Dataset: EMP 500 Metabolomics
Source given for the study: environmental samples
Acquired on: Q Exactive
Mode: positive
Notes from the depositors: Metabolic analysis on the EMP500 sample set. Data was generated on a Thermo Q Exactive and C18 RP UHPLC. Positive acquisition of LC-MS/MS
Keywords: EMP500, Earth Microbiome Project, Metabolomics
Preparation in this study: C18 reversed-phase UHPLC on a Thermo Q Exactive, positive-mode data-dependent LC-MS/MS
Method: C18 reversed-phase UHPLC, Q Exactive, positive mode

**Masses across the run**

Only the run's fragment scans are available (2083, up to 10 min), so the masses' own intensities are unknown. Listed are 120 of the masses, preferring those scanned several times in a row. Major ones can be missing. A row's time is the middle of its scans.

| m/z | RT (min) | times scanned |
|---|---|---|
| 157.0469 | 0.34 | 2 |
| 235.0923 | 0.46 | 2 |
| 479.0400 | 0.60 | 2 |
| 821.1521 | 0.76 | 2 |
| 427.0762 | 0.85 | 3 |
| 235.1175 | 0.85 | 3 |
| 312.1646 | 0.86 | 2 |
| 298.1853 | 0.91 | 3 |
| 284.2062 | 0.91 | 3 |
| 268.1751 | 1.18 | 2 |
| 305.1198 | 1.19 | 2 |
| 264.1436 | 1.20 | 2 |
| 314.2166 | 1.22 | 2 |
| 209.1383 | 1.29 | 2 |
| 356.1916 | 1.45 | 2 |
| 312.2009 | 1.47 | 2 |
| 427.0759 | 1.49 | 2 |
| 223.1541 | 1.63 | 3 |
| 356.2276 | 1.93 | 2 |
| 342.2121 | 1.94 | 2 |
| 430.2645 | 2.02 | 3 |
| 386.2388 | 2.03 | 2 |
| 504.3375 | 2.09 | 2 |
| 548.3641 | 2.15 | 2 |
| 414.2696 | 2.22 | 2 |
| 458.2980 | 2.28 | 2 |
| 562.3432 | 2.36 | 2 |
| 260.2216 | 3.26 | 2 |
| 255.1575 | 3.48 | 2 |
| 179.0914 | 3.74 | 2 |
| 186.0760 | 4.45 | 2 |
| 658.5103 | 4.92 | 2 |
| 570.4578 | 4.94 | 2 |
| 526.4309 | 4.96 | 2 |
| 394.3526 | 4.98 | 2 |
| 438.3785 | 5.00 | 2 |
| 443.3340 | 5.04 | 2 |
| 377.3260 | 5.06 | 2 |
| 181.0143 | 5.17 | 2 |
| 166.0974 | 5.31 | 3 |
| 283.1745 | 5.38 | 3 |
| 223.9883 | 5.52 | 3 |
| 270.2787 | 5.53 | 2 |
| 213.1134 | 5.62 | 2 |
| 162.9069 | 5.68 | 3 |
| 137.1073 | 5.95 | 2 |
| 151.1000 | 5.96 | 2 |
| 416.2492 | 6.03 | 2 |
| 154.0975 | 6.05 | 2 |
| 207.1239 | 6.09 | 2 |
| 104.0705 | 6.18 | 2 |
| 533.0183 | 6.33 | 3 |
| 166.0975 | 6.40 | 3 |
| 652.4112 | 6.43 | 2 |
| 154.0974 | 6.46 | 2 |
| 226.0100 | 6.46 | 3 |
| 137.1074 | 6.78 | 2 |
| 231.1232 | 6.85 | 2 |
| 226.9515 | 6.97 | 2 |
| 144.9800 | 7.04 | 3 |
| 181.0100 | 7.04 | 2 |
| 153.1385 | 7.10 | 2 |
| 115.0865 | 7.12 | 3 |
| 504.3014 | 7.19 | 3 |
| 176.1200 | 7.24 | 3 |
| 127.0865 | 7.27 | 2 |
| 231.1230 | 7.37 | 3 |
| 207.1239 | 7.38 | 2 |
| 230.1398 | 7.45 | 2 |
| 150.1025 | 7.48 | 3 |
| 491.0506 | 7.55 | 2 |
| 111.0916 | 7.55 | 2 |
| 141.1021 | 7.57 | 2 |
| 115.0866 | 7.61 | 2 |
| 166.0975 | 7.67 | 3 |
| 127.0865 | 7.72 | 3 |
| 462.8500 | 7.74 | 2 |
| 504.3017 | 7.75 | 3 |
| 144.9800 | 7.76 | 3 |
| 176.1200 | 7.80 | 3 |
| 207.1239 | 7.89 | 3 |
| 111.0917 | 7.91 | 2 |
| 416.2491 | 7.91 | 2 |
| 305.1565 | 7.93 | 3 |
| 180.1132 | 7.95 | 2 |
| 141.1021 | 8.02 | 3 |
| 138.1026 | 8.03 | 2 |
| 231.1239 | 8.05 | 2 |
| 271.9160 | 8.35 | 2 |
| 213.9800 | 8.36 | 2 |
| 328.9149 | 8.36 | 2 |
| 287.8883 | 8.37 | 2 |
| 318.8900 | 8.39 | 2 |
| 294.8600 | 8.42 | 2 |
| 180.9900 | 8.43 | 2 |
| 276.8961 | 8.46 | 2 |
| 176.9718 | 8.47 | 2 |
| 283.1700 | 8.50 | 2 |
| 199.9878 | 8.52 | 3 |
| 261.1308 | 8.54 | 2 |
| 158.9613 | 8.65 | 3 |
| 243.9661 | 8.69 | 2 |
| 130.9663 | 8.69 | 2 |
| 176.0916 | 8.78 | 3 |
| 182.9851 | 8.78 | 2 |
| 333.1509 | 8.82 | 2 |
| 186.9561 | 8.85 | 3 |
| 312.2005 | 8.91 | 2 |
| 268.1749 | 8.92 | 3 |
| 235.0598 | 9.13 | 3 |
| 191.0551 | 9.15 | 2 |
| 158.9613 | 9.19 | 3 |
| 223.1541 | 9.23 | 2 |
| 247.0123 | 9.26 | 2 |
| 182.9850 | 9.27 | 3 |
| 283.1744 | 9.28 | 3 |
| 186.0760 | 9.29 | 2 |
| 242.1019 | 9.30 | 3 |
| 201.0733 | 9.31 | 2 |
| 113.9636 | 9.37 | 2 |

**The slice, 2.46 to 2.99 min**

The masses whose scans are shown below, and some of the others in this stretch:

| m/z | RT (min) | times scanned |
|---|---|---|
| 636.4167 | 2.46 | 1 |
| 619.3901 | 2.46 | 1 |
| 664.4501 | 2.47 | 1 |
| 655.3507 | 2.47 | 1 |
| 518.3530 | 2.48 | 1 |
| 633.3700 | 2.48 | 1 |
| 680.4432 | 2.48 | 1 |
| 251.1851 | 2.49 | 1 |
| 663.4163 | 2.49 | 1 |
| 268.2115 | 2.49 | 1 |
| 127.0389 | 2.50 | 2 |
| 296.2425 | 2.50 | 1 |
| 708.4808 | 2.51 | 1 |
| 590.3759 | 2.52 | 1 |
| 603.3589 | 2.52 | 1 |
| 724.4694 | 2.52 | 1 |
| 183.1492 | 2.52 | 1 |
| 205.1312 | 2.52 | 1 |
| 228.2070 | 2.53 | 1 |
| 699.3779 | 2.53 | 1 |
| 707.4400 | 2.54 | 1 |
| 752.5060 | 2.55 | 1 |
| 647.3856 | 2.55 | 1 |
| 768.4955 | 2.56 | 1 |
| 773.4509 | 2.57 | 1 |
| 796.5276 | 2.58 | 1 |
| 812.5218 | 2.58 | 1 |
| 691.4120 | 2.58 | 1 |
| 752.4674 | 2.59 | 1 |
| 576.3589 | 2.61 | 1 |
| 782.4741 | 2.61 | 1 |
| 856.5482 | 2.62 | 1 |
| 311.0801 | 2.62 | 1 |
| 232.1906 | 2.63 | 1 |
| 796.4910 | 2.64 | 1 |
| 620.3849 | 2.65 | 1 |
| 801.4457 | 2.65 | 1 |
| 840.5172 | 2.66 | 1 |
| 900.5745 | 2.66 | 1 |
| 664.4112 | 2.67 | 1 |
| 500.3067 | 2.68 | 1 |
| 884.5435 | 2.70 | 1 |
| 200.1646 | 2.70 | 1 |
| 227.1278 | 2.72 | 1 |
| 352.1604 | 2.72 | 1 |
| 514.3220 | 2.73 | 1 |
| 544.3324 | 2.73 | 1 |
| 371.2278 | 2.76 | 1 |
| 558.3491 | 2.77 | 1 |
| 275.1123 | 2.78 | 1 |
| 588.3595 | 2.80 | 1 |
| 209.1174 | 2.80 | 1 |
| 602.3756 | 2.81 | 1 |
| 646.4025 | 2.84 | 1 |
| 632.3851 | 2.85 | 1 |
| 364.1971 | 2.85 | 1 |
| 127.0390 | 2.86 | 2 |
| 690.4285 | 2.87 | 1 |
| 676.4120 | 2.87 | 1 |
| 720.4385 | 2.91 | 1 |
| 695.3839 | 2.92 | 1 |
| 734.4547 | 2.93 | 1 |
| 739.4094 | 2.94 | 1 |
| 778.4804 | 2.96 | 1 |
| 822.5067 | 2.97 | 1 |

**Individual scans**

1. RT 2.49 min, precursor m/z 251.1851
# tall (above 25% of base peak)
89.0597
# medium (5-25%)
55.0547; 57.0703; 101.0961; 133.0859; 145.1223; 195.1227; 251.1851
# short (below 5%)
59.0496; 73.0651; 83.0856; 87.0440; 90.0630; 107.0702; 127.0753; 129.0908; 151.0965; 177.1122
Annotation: Tetraethyleneglycol monobutyl ether, C12H26O5, [M+H]+, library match (level 2). SMILES CCCCOCCOCCOCCOCCO.
Fragment ions: 251.1851 precursor; 195.1227 C8H19O5+ (*OCCOCCOCCOCCO); 177.1122 C8H17O4+ (*CCOCCOCCOCCO); 151.0965 C6H15O4+ (*OCCOCCOCCO); 145.1223 C8H17O2+ (*CCOCCOCCCC); 107.0702 C4H11O3+ (*OCCOCCO); 101.0961 C6H13O+ (*CCOCCCC); 89.0597 C4H9O2+ (*CCOCCO); 87.0440 C4H7O2+; 83.0856 C6H11+; 73.0651 C4H9O+ (*OCCCC); 59.0496 C3H7O+; 57.0703 C4H9+ (*CCCC); 55.0547 C4H7+

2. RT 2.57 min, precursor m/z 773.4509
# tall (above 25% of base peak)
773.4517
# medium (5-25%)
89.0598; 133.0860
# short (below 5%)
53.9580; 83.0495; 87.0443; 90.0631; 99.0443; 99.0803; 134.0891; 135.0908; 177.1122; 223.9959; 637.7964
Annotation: C34H70NaO17+; most likely C34H70O17 as [M+Na]+. No structure assigned. Class: Organooxygen compounds. Another ion of the same compound would help confirm this.
Fragment ions: 773.4517 precursor; 177.1122 C8H17O4+; 99.0803 C6H11O+; 99.0443 C5H7O2+; 89.0598 C4H9O2+; 87.0443 C4H7O2+; 83.0495 C5H7O+

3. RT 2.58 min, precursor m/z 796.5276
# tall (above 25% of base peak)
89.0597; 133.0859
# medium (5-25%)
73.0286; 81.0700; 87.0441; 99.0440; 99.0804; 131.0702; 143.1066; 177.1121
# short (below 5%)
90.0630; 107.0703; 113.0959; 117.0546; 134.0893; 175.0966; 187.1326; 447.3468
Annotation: Tentative composition C36H78NO17+.
Fragment ions: 177.1121 C8H17O4+; 143.1066 C8H15O2+; 131.0702 C6H11O3+; 117.0546 C5H9O3+; 99.0804 C6H11O+; 99.0440 C5H7O2+; 89.0597 C4H9O2+; 87.0441 C4H7O2+; 81.0700 C6H9+; 73.0286 C3H5O2+

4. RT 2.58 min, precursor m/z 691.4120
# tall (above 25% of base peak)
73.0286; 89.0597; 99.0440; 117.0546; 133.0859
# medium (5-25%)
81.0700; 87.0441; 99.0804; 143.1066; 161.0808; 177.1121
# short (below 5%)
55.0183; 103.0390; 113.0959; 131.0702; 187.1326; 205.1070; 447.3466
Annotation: Tentative composition C31H63O16+. Another ion of the same compound would help confirm this.
Fragment ions: 177.1121 C8H17O4+; 161.0808 C7H13O4+; 143.1066 C8H15O2+; 117.0546 C5H9O3+; 103.0390 C4H7O3+; 99.0804 C6H11O+; 99.0440 C5H7O2+; 89.0597 C4H9O2+; 87.0441 C4H7O2+; 81.0700 C6H9+; 73.0286 C3H5O2+; 55.0183 C3H3O+

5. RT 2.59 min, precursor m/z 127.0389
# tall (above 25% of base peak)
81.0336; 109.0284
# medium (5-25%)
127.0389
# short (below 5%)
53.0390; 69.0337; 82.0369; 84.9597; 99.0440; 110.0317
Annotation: Ion formula C6H7O3+; adduct and structure open.
Fragment ions: 127.0389 precursor; 109.0284 C6H5O2+; 81.0336 C5H5O+

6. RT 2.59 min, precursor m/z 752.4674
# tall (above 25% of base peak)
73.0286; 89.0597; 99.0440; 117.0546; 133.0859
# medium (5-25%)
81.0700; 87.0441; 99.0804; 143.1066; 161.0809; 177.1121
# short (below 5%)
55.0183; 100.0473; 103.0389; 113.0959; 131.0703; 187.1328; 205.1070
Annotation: C33H70NO17+; most likely C33H66O17 as [M+NH4]+. No structure assigned.
Fragment ions: 177.1121 C8H17O4+; 161.0809 C7H13O4+; 143.1066 C8H15O2+; 117.0546 C5H9O3+; 99.0804 C6H11O+; 99.0440 C5H7O2+; 89.0597 C4H9O2+; 87.0441 C4H7O2+; 81.0700 C6H9+; 73.0286 C3H5O2+; 55.0183 C3H3O+

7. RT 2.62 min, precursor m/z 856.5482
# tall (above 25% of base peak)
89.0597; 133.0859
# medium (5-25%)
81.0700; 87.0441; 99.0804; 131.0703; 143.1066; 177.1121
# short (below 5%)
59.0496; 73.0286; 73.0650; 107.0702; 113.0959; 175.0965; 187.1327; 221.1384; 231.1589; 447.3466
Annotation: Tentative composition C38H82NO19+. Class: Organooxygen compounds.
Fragment ions: 177.1121 C8H17O4+; 143.1066 C8H15O2+; 131.0703 C6H11O3+; 99.0804 C6H11O+; 89.0597 C4H9O2+; 87.0441 C4H7O2+; 81.0700 C6H9+
Ranked candidates for C38H78O19 [M+NH4]+: CCC(CO)(COCCOCCOCCOCCOCCOCCOCCOCCO)COCCOCCOCCOCCOCCOCCOCCOCCO (in silico) 0.08; OCCOCCOCCOCCOCCOCCOCCOCCOCCCCOCCOCCOCCOCCOCCOCCOCCOCCOCCO 0.04; none of these 0.88

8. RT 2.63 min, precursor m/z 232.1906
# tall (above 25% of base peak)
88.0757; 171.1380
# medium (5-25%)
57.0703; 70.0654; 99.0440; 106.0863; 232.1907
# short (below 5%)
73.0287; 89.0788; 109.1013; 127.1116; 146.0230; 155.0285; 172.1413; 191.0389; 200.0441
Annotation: Level 3: related to the [M+H]+ ion of Lauryl diethanolamide, CCCCCCCCCCCC(=O)N(CCO)CCO, with -C4H8 (-56.0626 Da). That gives C12H25NO3 ([M+H]+). Suggests C4H8 fewer (shorter chain). The link is tentative.
Fragment ions: 232.1907 precursor; 171.1380 C10H19O2+; 127.1116 C8H15O+; 109.1013 C8H13+; 106.0863 C4H12NO2+; 88.0757 C4H10NO+; 73.0287 C3H5O2+; 70.0654 C4H8N+; 57.0703 C4H9+

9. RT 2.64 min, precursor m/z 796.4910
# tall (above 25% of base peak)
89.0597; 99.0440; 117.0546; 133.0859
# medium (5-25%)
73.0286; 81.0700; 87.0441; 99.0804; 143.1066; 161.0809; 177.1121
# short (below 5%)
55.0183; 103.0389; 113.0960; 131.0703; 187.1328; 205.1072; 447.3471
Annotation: C35H74NO18+; most likely C35H70O18 as [M+NH4]+. No structure assigned.
Fragment ions: 205.1072 C9H17O5+; 187.1328 C10H19O3+; 177.1121 C8H17O4+; 161.0809 C7H13O4+; 143.1066 C8H15O2+; 117.0546 C5H9O3+; 99.0804 C6H11O+; 99.0440 C5H7O2+; 89.0597 C4H9O2+; 87.0441 C4H7O2+; 81.0700 C6H9+; 73.0286 C3H5O2+; 55.0183 C3H3O+

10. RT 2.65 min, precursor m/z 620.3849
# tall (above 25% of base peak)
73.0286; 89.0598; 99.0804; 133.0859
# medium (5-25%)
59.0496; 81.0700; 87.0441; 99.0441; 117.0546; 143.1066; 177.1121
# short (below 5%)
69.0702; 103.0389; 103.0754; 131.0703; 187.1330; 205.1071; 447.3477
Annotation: C27H58NO14+; most likely C27H54O14 as [M+NH4]+. No structure assigned.
Fragment ions: 187.1330 C10H19O3+; 177.1121 C8H17O4+; 143.1066 C8H15O2+; 131.0703 C6H11O3+; 117.0546 C5H9O3+; 99.0804 C6H11O+; 99.0441 C5H7O2+; 89.0598 C4H9O2+; 87.0441 C4H7O2+; 81.0700 C6H9+; 73.0286 C3H5O2+; 59.0496 C3H7O+

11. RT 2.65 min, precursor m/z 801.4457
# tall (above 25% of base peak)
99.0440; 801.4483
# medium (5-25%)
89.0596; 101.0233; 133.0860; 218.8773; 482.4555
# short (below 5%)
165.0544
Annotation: Elutes with scan 9, and the two masses fit one molecule, C35H70O18, as [M+NH4]+ there and [M+Na]+ here. That would make the ion C35H70NaO18+.
Fragment ions: 801.4483 precursor; 165.0544 C9H9O3+; 101.0233 C4H5O3+; 99.0440 C5H7O2+; 89.0596 C4H9O2+

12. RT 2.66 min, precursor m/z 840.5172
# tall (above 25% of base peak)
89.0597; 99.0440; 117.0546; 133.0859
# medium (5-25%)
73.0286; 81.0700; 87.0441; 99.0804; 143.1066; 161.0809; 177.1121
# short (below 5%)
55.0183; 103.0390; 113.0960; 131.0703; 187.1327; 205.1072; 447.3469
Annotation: By mass alone: 143.1066 C8H15O2+, 117.0546 C5H9O3+, 99.0804 C6H11O+, 99.0440 C5H7O2+, 89.0597 C4H9O2+, 87.0441 C4H7O2+, 81.0700 C6H9+, 73.0286 C3H5O2+.

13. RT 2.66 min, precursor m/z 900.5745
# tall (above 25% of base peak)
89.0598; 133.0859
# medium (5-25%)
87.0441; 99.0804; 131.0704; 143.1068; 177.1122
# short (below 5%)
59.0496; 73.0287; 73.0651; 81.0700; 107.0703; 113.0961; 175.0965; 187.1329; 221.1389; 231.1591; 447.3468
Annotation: Tentative composition C40H86NO20+.
Fragment ions: 177.1122 C8H17O4+; 143.1068 C8H15O2+; 131.0704 C6H11O3+; 113.0961 C7H13O+; 99.0804 C6H11O+; 89.0598 C4H9O2+; 87.0441 C4H7O2+; 81.0700 C6H9+

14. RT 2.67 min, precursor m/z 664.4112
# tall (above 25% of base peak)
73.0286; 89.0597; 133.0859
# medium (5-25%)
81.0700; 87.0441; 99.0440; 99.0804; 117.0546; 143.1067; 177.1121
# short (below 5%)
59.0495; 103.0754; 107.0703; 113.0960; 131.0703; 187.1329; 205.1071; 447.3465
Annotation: C29H62NO15+; most likely C29H58O15 as [M+NH4]+. No structure assigned.
Fragment ions: 177.1121 C8H17O4+; 143.1067 C8H15O2+; 131.0703 C6H11O3+; 117.0546 C5H9O3+; 99.0804 C6H11O+; 99.0440 C5H7O2+; 89.0597 C4H9O2+; 87.0441 C4H7O2+; 81.0700 C6H9+; 73.0286 C3H5O2+
Ranked candidates for C29H58O15 [M+NH4]+: CCOC(=O)CCOCCOCCOCCOCCOCCOCCOCCOCCOCCOCCOCCOCCO 0.14; CC1(C)OCC(COCOCCOCCOCCOCCOCCOCCOCCOCCOCCOCCOCCO)O1 0.07; OCCOCCOCCOCCOCCOCCOCCOCCOCCOCCOCCOCCOCCOCC1CO1 0.04; none of these 0.75

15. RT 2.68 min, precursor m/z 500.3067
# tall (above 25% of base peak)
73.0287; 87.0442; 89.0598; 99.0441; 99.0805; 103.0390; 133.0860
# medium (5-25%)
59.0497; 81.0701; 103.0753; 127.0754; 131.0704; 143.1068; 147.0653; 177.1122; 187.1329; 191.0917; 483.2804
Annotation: C22H46NO11+; most likely C22H42O11 as [M+NH4]+. No structure assigned. Class: Carboxylic acids and derivatives.
Fragment ions: 483.2804 C22H43O11+; 191.0917 C8H15O5+; 187.1329 C10H19O3+; 177.1122 C8H17O4+; 147.0653 C6H11O4+; 143.1068 C8H15O2+; 131.0704 C6H11O3+; 127.0754 C7H11O2+; 103.0753 C5H11O2+; 103.0390 C4H7O3+; 99.0805 C6H11O+; 99.0441 C5H7O2+; 89.0598 C4H9O2+; 87.0442 C4H7O2+; 81.0701 C6H9+; 73.0287 C3H5O2+; 59.0497 C3H7O+

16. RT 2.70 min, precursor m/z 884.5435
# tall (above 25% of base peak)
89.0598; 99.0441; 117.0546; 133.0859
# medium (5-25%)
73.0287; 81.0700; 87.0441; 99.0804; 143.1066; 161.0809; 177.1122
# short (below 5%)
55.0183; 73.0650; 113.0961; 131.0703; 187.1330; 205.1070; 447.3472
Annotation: By mass alone: 143.1066 C8H15O2+, 117.0546 C5H9O3+, 99.0804 C6H11O+, 99.0441 C5H7O2+, 89.0598 C4H9O2+, 87.0441 C4H7O2+, 81.0700 C6H9+, 73.0287 C3H5O2+.

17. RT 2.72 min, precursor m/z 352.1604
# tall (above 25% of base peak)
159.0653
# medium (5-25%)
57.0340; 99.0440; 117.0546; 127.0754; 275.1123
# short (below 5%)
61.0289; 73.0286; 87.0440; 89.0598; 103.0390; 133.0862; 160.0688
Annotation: C14H26NO9+; most likely C14H22O9 as [M+NH4]+. No structure assigned.
Fragment ions: 275.1123 C12H19O7+; 159.0653 C7H11O4+; 127.0754 C7H11O2+; 117.0546 C5H9O3+; 99.0440 C5H7O2+; 89.0598 C4H9O2+; 87.0440 C4H7O2+; 57.0340 C3H5O+
Ranked candidates for C14H22O9 [M+NH4]+: [2-acetyloxy-3-(2,3-diacetyloxypropoxy)propyl] acetate, CC(=O)OCC(COCC(COC(C)=O)OC(C)=O)OC(C)=O 0.45; CC(=O)OCC(COC(C)=O)OC(COC(C)=O)COC(C)=O 0.13; CC(=O)OCC(COC(C)=O)OCC(COC(C)=O)OC(C)=O 0.09; none of these 0.33

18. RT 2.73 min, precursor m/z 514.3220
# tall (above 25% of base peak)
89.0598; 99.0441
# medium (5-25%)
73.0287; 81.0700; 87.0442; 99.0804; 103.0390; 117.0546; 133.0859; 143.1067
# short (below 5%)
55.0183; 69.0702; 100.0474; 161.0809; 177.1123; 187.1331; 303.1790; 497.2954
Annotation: C23H48NO11+; most likely C23H44O11 as [M+NH4]+. No structure assigned.
Fragment ions: 497.2954 C23H45O11+; 177.1123 C8H17O4+; 143.1067 C8H15O2+; 117.0546 C5H9O3+; 103.0390 C4H7O3+; 99.0804 C6H11O+; 99.0441 C5H7O2+; 89.0598 C4H9O2+; 87.0442 C4H7O2+; 81.0700 C6H9+; 73.0287 C3H5O2+; 55.0183 C3H3O+

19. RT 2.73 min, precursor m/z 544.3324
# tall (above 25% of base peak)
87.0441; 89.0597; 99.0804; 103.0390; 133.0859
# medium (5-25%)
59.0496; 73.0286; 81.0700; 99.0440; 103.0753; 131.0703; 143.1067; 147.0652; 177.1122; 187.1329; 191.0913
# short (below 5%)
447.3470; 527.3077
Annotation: C24H50NO12+; most likely C24H46O12 as [M+NH4]+. No structure assigned.
Fragment ions: 527.3077 C24H47O12+; 191.0913 C8H15O5+; 187.1329 C10H19O3+; 177.1122 C8H17O4+; 147.0652 C6H11O4+; 143.1067 C8H15O2+; 131.0703 C6H11O3+; 103.0753 C5H11O2+; 103.0390 C4H7O3+; 99.0804 C6H11O+; 99.0440 C5H7O2+; 89.0597 C4H9O2+; 87.0441 C4H7O2+; 81.0700 C6H9+; 73.0286 C3H5O2+; 59.0496 C3H7O+

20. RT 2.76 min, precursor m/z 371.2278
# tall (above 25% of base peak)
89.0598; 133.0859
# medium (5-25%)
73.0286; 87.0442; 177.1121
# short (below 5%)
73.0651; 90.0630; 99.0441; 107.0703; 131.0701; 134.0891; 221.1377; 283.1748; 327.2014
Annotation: Likely Octaethylene glycol, OCCOCCOCCOCCOCCOCCOCCOCCO (C16H34O9, [M+H]+). Class: Organooxygen compounds.
Fragment ions: 177.1121 C8H17O4+ (*CCOCCOCCOCCO); 89.0598 C4H9O2+ (*CCOCCO); 87.0442 C4H7O2+; 73.0286 C3H5O2+
Ranked candidates for C16H34O9 [M+H]+: Octaethylene glycol, OCCOCCOCCOCCOCCOCCOCCOCCO 0.73; none of these 0.27

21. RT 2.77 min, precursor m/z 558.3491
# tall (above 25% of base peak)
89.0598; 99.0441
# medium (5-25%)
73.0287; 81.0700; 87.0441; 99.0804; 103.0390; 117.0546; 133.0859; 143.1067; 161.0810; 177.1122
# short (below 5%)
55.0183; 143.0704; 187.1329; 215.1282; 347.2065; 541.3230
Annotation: C25H52NO12+; most likely C25H48O12 as [M+NH4]+. No structure assigned.
Fragment ions: 177.1122 C8H17O4+; 161.0810 C7H13O4+; 143.1067 C8H15O2+; 117.0546 C5H9O3+; 103.0390 C4H7O3+; 99.0804 C6H11O+; 99.0441 C5H7O2+; 89.0598 C4H9O2+; 87.0441 C4H7O2+; 81.0700 C6H9+; 73.0287 C3H5O2+; 55.0183 C3H3O+

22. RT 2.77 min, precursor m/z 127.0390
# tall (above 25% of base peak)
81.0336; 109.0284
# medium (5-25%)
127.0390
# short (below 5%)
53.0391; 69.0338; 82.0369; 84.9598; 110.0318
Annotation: Ion formula C6H7O3+; adduct and structure open.
Fragment ions: 127.0390 precursor; 109.0284 C6H5O2+; 81.0336 C5H5O+

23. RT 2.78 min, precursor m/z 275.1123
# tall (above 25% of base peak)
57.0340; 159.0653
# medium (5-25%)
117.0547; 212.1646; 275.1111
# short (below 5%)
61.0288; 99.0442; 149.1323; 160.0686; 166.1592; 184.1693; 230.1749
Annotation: Tentative composition C12H19O7+. Possibly formed in the source.
Fragment ions: 275.1111 precursor; 159.0653 C7H11O4+; 117.0547 C5H9O3+; 61.0288 C2H5O2+; 57.0340 C3H5O+

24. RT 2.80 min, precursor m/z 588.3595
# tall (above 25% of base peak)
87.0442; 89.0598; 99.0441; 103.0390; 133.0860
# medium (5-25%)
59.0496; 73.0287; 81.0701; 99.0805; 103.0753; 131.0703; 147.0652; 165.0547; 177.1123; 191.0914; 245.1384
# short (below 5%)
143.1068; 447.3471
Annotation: Candidate ion formulas, none certain: C26H54NO13+ 0.89. Top candidate: [M+NH4]+ of C26H50O13. If C26H54NO13+: fragment formulas: 245.1384 C12H21O5+, 191.0914 C8H15O5+, 177.1123 C8H17O4+, 165.0547 C9H9O3+, 147.0652 C6H11O4+, 143.1068 C8H15O2+, 131.0703 C6H11O3+, 103.0753 C5H11O2+, 103.0390 C4H7O3+, 99.0805 C6H11O+, 99.0441 C5H7O2+, 89.0598 C4H9O2+, 87.0442 C4H7O2+, 81.0701 C6H9+, 73.0287 C3H5O2+, 59.0496 C3H7O+.

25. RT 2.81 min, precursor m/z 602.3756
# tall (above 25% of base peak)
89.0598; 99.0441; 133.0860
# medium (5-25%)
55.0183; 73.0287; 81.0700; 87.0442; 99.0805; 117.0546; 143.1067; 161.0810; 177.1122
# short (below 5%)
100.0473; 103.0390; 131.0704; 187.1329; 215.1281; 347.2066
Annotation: C27H56NO13+; most likely C27H52O13 as [M+NH4]+. No structure assigned.
Fragment ions: 177.1122 C8H17O4+; 161.0810 C7H13O4+; 143.1067 C8H15O2+; 117.0546 C5H9O3+; 103.0390 C4H7O3+; 99.0805 C6H11O+; 99.0441 C5H7O2+; 89.0598 C4H9O2+; 87.0442 C4H7O2+; 81.0700 C6H9+; 73.0287 C3H5O2+; 55.0183 C3H3O+

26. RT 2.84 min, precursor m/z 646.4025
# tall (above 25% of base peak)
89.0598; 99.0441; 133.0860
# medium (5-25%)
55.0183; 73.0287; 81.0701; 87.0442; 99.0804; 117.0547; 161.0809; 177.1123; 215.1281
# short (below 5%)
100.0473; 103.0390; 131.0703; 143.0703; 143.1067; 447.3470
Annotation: C29H60NO14+; most likely C29H56O14 as [M+NH4]+. No structure assigned. Class: Carboxylic acids and derivatives.
Fragment ions: 215.1281 C11H19O4+; 177.1123 C8H17O4+; 161.0809 C7H13O4+; 117.0547 C5H9O3+; 99.0804 C6H11O+; 99.0441 C5H7O2+; 89.0598 C4H9O2+; 87.0442 C4H7O2+; 81.0701 C6H9+; 73.0287 C3H5O2+; 55.0183 C3H3O+
Ranked candidates for C29H56O14 [M+NH4]+: C#CCOCCOCCOCCOCCOCCOCCOCCOCCOCCOCCOCCOCCOCCO 0.21; none of these 0.79

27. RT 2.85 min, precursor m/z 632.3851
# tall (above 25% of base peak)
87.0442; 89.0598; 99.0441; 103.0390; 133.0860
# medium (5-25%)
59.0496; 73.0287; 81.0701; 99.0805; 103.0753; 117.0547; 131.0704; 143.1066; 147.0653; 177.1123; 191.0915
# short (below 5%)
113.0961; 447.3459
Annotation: Tentative composition C28H58NO14+. The call may need more than this one scan.
Fragment ions: 191.0915 C8H15O5+; 177.1123 C8H17O4+; 147.0653 C6H11O4+; 143.1066 C8H15O2+; 131.0704 C6H11O3+; 117.0547 C5H9O3+; 113.0961 C7H13O+; 103.0753 C5H11O2+; 103.0390 C4H7O3+; 99.0805 C6H11O+; 99.0441 C5H7O2+; 89.0598 C4H9O2+; 87.0442 C4H7O2+; 81.0701 C6H9+; 73.0287 C3H5O2+; 59.0496 C3H7O+
Ranked candidates for C28H54O14 [M+NH4]+: O=C(CCCCCCC(=O)OCCOCCOCCOCCOCCO)OCCOCCOCCOCCOCCO (in silico) 0.08; O=C(O)CCCCCCC(=O)OCCOCCOCCOCCOCCOCCOCCOCCOCCOCCO (in silico) 0.04; none of these 0.88

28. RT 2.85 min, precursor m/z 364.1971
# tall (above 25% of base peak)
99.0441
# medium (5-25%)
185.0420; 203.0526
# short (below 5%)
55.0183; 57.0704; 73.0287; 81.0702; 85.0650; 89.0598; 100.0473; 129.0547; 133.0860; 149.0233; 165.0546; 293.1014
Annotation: Likely C=CC(=O)OCCOCCOCCOCCOCCOC(=O)C=C (C16H26O8, [M+NH4]+). Class: Carboxylic acids and derivatives.
Fragment ions: 99.0441 C5H7O2+ (*CCOC(=O)C=C)
Ranked candidates for C16H26O8 [M+NH4]+: C=CC(=O)OCCOCCOCCOCCOCCOC(=O)C=C 0.75; none of these 0.25

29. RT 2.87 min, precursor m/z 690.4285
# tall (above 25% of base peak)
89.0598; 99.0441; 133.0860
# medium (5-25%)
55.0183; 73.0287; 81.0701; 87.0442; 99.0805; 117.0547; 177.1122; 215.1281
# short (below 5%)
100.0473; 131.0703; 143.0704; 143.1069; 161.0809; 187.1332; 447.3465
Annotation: C31H64NO15+; most likely C31H60O15 as [M+NH4]+. No structure assigned. Class: Organooxygen compounds.
Fragment ions: 215.1281 C11H19O4+; 177.1122 C8H17O4+; 161.0809 C7H13O4+; 117.0547 C5H9O3+; 99.0805 C6H11O+; 99.0441 C5H7O2+; 89.0598 C4H9O2+; 87.0442 C4H7O2+; 81.0701 C6H9+; 73.0287 C3H5O2+; 55.0183 C3H3O+
Ranked candidates for C31H60O15 [M+NH4]+: C#CCOCCOCCOCCOCCOCCOCCOCCOCCOCCOCCOCCOCCOCCOCCO 0.19; C=CC(=O)OCCOCCOCCOCCOCCOCCOCCOCCOCCOCCOCCOCCOCCOCC 0.06; none of these 0.75

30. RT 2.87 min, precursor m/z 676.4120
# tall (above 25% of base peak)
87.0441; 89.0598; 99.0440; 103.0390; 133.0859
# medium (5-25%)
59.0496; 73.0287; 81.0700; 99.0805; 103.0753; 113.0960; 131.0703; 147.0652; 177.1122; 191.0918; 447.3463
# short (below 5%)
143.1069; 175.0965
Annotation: C30H62NO15+; most likely C30H58O15 as [M+NH4]+. No structure assigned.
Fragment ions: 447.3463 C28H47O4+; 191.0918 C8H15O5+; 177.1122 C8H17O4+; 175.0965 C8H15O4+; 147.0652 C6H11O4+; 143.1069 C8H15O2+; 131.0703 C6H11O3+; 113.0960 C7H13O+; 103.0753 C5H11O2+; 103.0390 C4H7O3+; 99.0805 C6H11O+; 99.0440 C5H7O2+; 89.0598 C4H9O2+; 87.0441 C4H7O2+; 81.0700 C6H9+; 73.0287 C3H5O2+; 59.0496 C3H7O+

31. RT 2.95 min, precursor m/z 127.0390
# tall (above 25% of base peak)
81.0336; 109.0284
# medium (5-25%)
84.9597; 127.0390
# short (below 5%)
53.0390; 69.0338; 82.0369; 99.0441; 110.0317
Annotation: Ion formula C6H7O3+; adduct and structure open.
Fragment ions: 127.0390 precursor; 109.0284 C6H5O2+; 81.0336 C5H5O+

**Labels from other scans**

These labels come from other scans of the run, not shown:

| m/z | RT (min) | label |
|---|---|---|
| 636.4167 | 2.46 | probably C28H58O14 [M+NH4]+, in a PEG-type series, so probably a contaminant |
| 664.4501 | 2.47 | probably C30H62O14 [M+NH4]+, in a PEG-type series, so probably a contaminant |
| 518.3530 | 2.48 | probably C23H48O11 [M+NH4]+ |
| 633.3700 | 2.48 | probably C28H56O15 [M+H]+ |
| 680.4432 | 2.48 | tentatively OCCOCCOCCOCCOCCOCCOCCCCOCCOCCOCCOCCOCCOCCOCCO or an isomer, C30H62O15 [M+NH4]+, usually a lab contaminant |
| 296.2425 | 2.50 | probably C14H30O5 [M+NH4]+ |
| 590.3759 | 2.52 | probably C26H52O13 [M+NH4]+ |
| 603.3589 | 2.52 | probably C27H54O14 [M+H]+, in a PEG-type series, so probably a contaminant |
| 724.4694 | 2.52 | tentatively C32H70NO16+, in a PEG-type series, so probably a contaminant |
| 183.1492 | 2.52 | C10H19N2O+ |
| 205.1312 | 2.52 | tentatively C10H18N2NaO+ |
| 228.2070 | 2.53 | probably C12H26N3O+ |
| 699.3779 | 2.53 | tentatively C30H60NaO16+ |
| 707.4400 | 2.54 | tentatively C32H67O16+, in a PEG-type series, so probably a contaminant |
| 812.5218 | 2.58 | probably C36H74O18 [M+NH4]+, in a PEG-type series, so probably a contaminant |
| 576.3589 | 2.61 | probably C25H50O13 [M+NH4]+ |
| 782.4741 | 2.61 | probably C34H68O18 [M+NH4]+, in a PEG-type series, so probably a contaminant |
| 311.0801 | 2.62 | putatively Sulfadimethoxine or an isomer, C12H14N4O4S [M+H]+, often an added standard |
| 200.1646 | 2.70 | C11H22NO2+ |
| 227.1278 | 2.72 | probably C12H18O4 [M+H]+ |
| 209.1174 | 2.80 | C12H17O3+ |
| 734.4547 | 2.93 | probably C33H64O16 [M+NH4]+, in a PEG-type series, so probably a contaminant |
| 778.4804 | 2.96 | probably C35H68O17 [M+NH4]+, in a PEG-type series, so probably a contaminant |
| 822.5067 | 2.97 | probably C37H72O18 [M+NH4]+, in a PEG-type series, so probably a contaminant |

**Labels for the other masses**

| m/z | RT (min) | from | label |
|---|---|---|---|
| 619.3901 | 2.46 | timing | probably [M+H]+ of the molecule that gives 636.4167 (C28H58O14), in a PEG-type series, so probably a contaminant |
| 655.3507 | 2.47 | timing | probably [M+Na]+ of the molecule that gives 633.3700 (C28H56O15) |
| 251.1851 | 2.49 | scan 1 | putatively Tetraethyleneglycol monobutyl ether, C12H26O5 [M+H]+, usually a lab contaminant |
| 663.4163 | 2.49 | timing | probably [M+H]+ of the molecule that gives 680.4432 (C30H62O15), usually a lab contaminant |
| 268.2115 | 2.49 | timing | probably [M+NH4]+ of the molecule that gives 251.1851 (putatively Tetraethyleneglycol monobutyl ether), usually a lab contaminant |
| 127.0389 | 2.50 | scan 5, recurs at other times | C6H7O3+ (perhaps background, or a peak's tail) |
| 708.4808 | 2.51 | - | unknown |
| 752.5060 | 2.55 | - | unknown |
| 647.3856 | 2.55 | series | probably an ethoxylated polymer, in a series 44.026 Da apart in neutral mass |
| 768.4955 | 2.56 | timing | probably [M+NH4]+ of the molecule that gives 773.4509 (C34H70O17) |
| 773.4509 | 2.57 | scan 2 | probably C34H70O17 [M+Na]+ |
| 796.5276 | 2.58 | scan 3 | tentatively C36H78NO17+ |
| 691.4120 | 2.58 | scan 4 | tentatively C31H63O16+, in a PEG-type series, so probably a contaminant |
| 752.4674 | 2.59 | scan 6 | probably C33H66O17 [M+NH4]+ |
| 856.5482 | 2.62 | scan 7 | tentatively C38H82NO19+, in a PEG-type series, so probably a contaminant |
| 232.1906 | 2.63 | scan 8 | probably C12H25NO3 [M+H]+ |
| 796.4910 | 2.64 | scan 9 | probably C35H70O18 [M+NH4]+ |
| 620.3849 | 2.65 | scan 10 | probably C27H54O14 [M+NH4]+ |
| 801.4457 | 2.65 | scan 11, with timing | probably [M+Na]+ of the molecule that gives 796.4910 (C35H70O18) |
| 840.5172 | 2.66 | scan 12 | unknown |
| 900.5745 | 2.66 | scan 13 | tentatively C40H86NO20+, in a PEG-type series, so probably a contaminant |
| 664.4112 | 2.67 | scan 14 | probably C29H58O15 [M+NH4]+ |
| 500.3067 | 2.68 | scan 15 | probably C22H42O11 [M+NH4]+, in a PEG-type series, so probably a contaminant |
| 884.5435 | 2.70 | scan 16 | unknown |
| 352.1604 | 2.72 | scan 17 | probably C14H22O9 [M+NH4]+ |
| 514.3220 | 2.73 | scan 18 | probably C23H44O11 [M+NH4]+, in a PEG-type series, so probably a contaminant |
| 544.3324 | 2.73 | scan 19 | probably C24H46O12 [M+NH4]+, in a PEG-type series, so probably a contaminant |
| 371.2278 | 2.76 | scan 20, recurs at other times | likely Octaethylene glycol, C16H34O9 [M+H]+, usually a lab contaminant (perhaps background, or a peak's tail) |
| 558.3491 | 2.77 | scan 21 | probably C25H48O12 [M+NH4]+, in a PEG-type series, so probably a contaminant |
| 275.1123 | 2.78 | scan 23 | tentatively C12H19O7+ |
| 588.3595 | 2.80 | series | probably an ethoxylated polymer, in a series 44.026 Da apart in neutral mass |
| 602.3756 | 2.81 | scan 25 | probably C27H52O13 [M+NH4]+, in a PEG-type series, so probably a contaminant |
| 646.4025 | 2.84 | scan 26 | probably C29H56O14 [M+NH4]+, in a PEG-type series, so probably a contaminant |
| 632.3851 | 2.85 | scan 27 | tentatively C28H58NO14+, in a PEG-type series, so probably a contaminant |
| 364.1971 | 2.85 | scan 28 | likely C=CC(=O)OCCOCCOCCOCCOCCOC(=O)C=C, C16H26O8 [M+NH4]+, usually a lab contaminant |
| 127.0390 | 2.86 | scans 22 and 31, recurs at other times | C6H7O3+ (perhaps background, or a peak's tail) |
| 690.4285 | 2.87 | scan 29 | probably C31H60O15 [M+NH4]+, in a PEG-type series, so probably a contaminant |
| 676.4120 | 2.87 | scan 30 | probably C30H58O15 [M+NH4]+, in a PEG-type series, so probably a contaminant |
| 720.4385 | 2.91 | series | probably an ethoxylated polymer, in a series 44.026 Da apart in neutral mass |
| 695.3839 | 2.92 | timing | probably [M+Na]+ of the molecule that gives 690.4285 (C31H60O15), in a PEG-type series, so probably a contaminant |
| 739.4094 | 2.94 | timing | probably [M+Na]+ of the molecule that gives 734.4547 (C33H64O16), in a PEG-type series, so probably a contaminant |

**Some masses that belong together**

- At 2.46 min, 2 masses probably come from one molecule, C28H58O14, in a PEG-type series, so probably a contaminant: 636.4167 [M+NH4]+ and 619.3901 [M+H]+.
- At 2.48 min, 2 masses probably come from one molecule, C28H56O15: 633.3700 [M+H]+ and 655.3507 [M+Na]+.
- At 2.48 min, 2 masses probably come from one molecule, tentatively OCCOCCOCCOCCOCCOCCOCCCCOCCOCCOCCOCCOCCOCCOCCO or an isomer (C30H62O15), usually a lab contaminant: 680.4432 [M+NH4]+ and 663.4163 [M+H]+.
- At 2.49 min, 2 masses probably come from one molecule, putatively Tetraethyleneglycol monobutyl ether (C12H26O5), usually a lab contaminant: 251.1851 [M+H]+ and 268.2115 [M+NH4]+.
- At 2.57 min, 2 masses probably come from one molecule, C34H70O17: 773.4509 [M+Na]+ and 768.4955 [M+NH4]+.
- At 2.64 min, 2 masses probably come from one molecule, C35H70O18: 796.4910 [M+NH4]+ and 801.4457 [M+Na]+.
- At 2.87 min, 2 masses probably come from one molecule, C31H60O15, in a PEG-type series, so probably a contaminant: 690.4285 [M+NH4]+ and 695.3839 [M+Na]+.
- At 2.93 min, 2 masses probably come from one molecule, C33H64O16, in a PEG-type series, so probably a contaminant: 734.4547 [M+NH4]+ and 739.4094 [M+Na]+.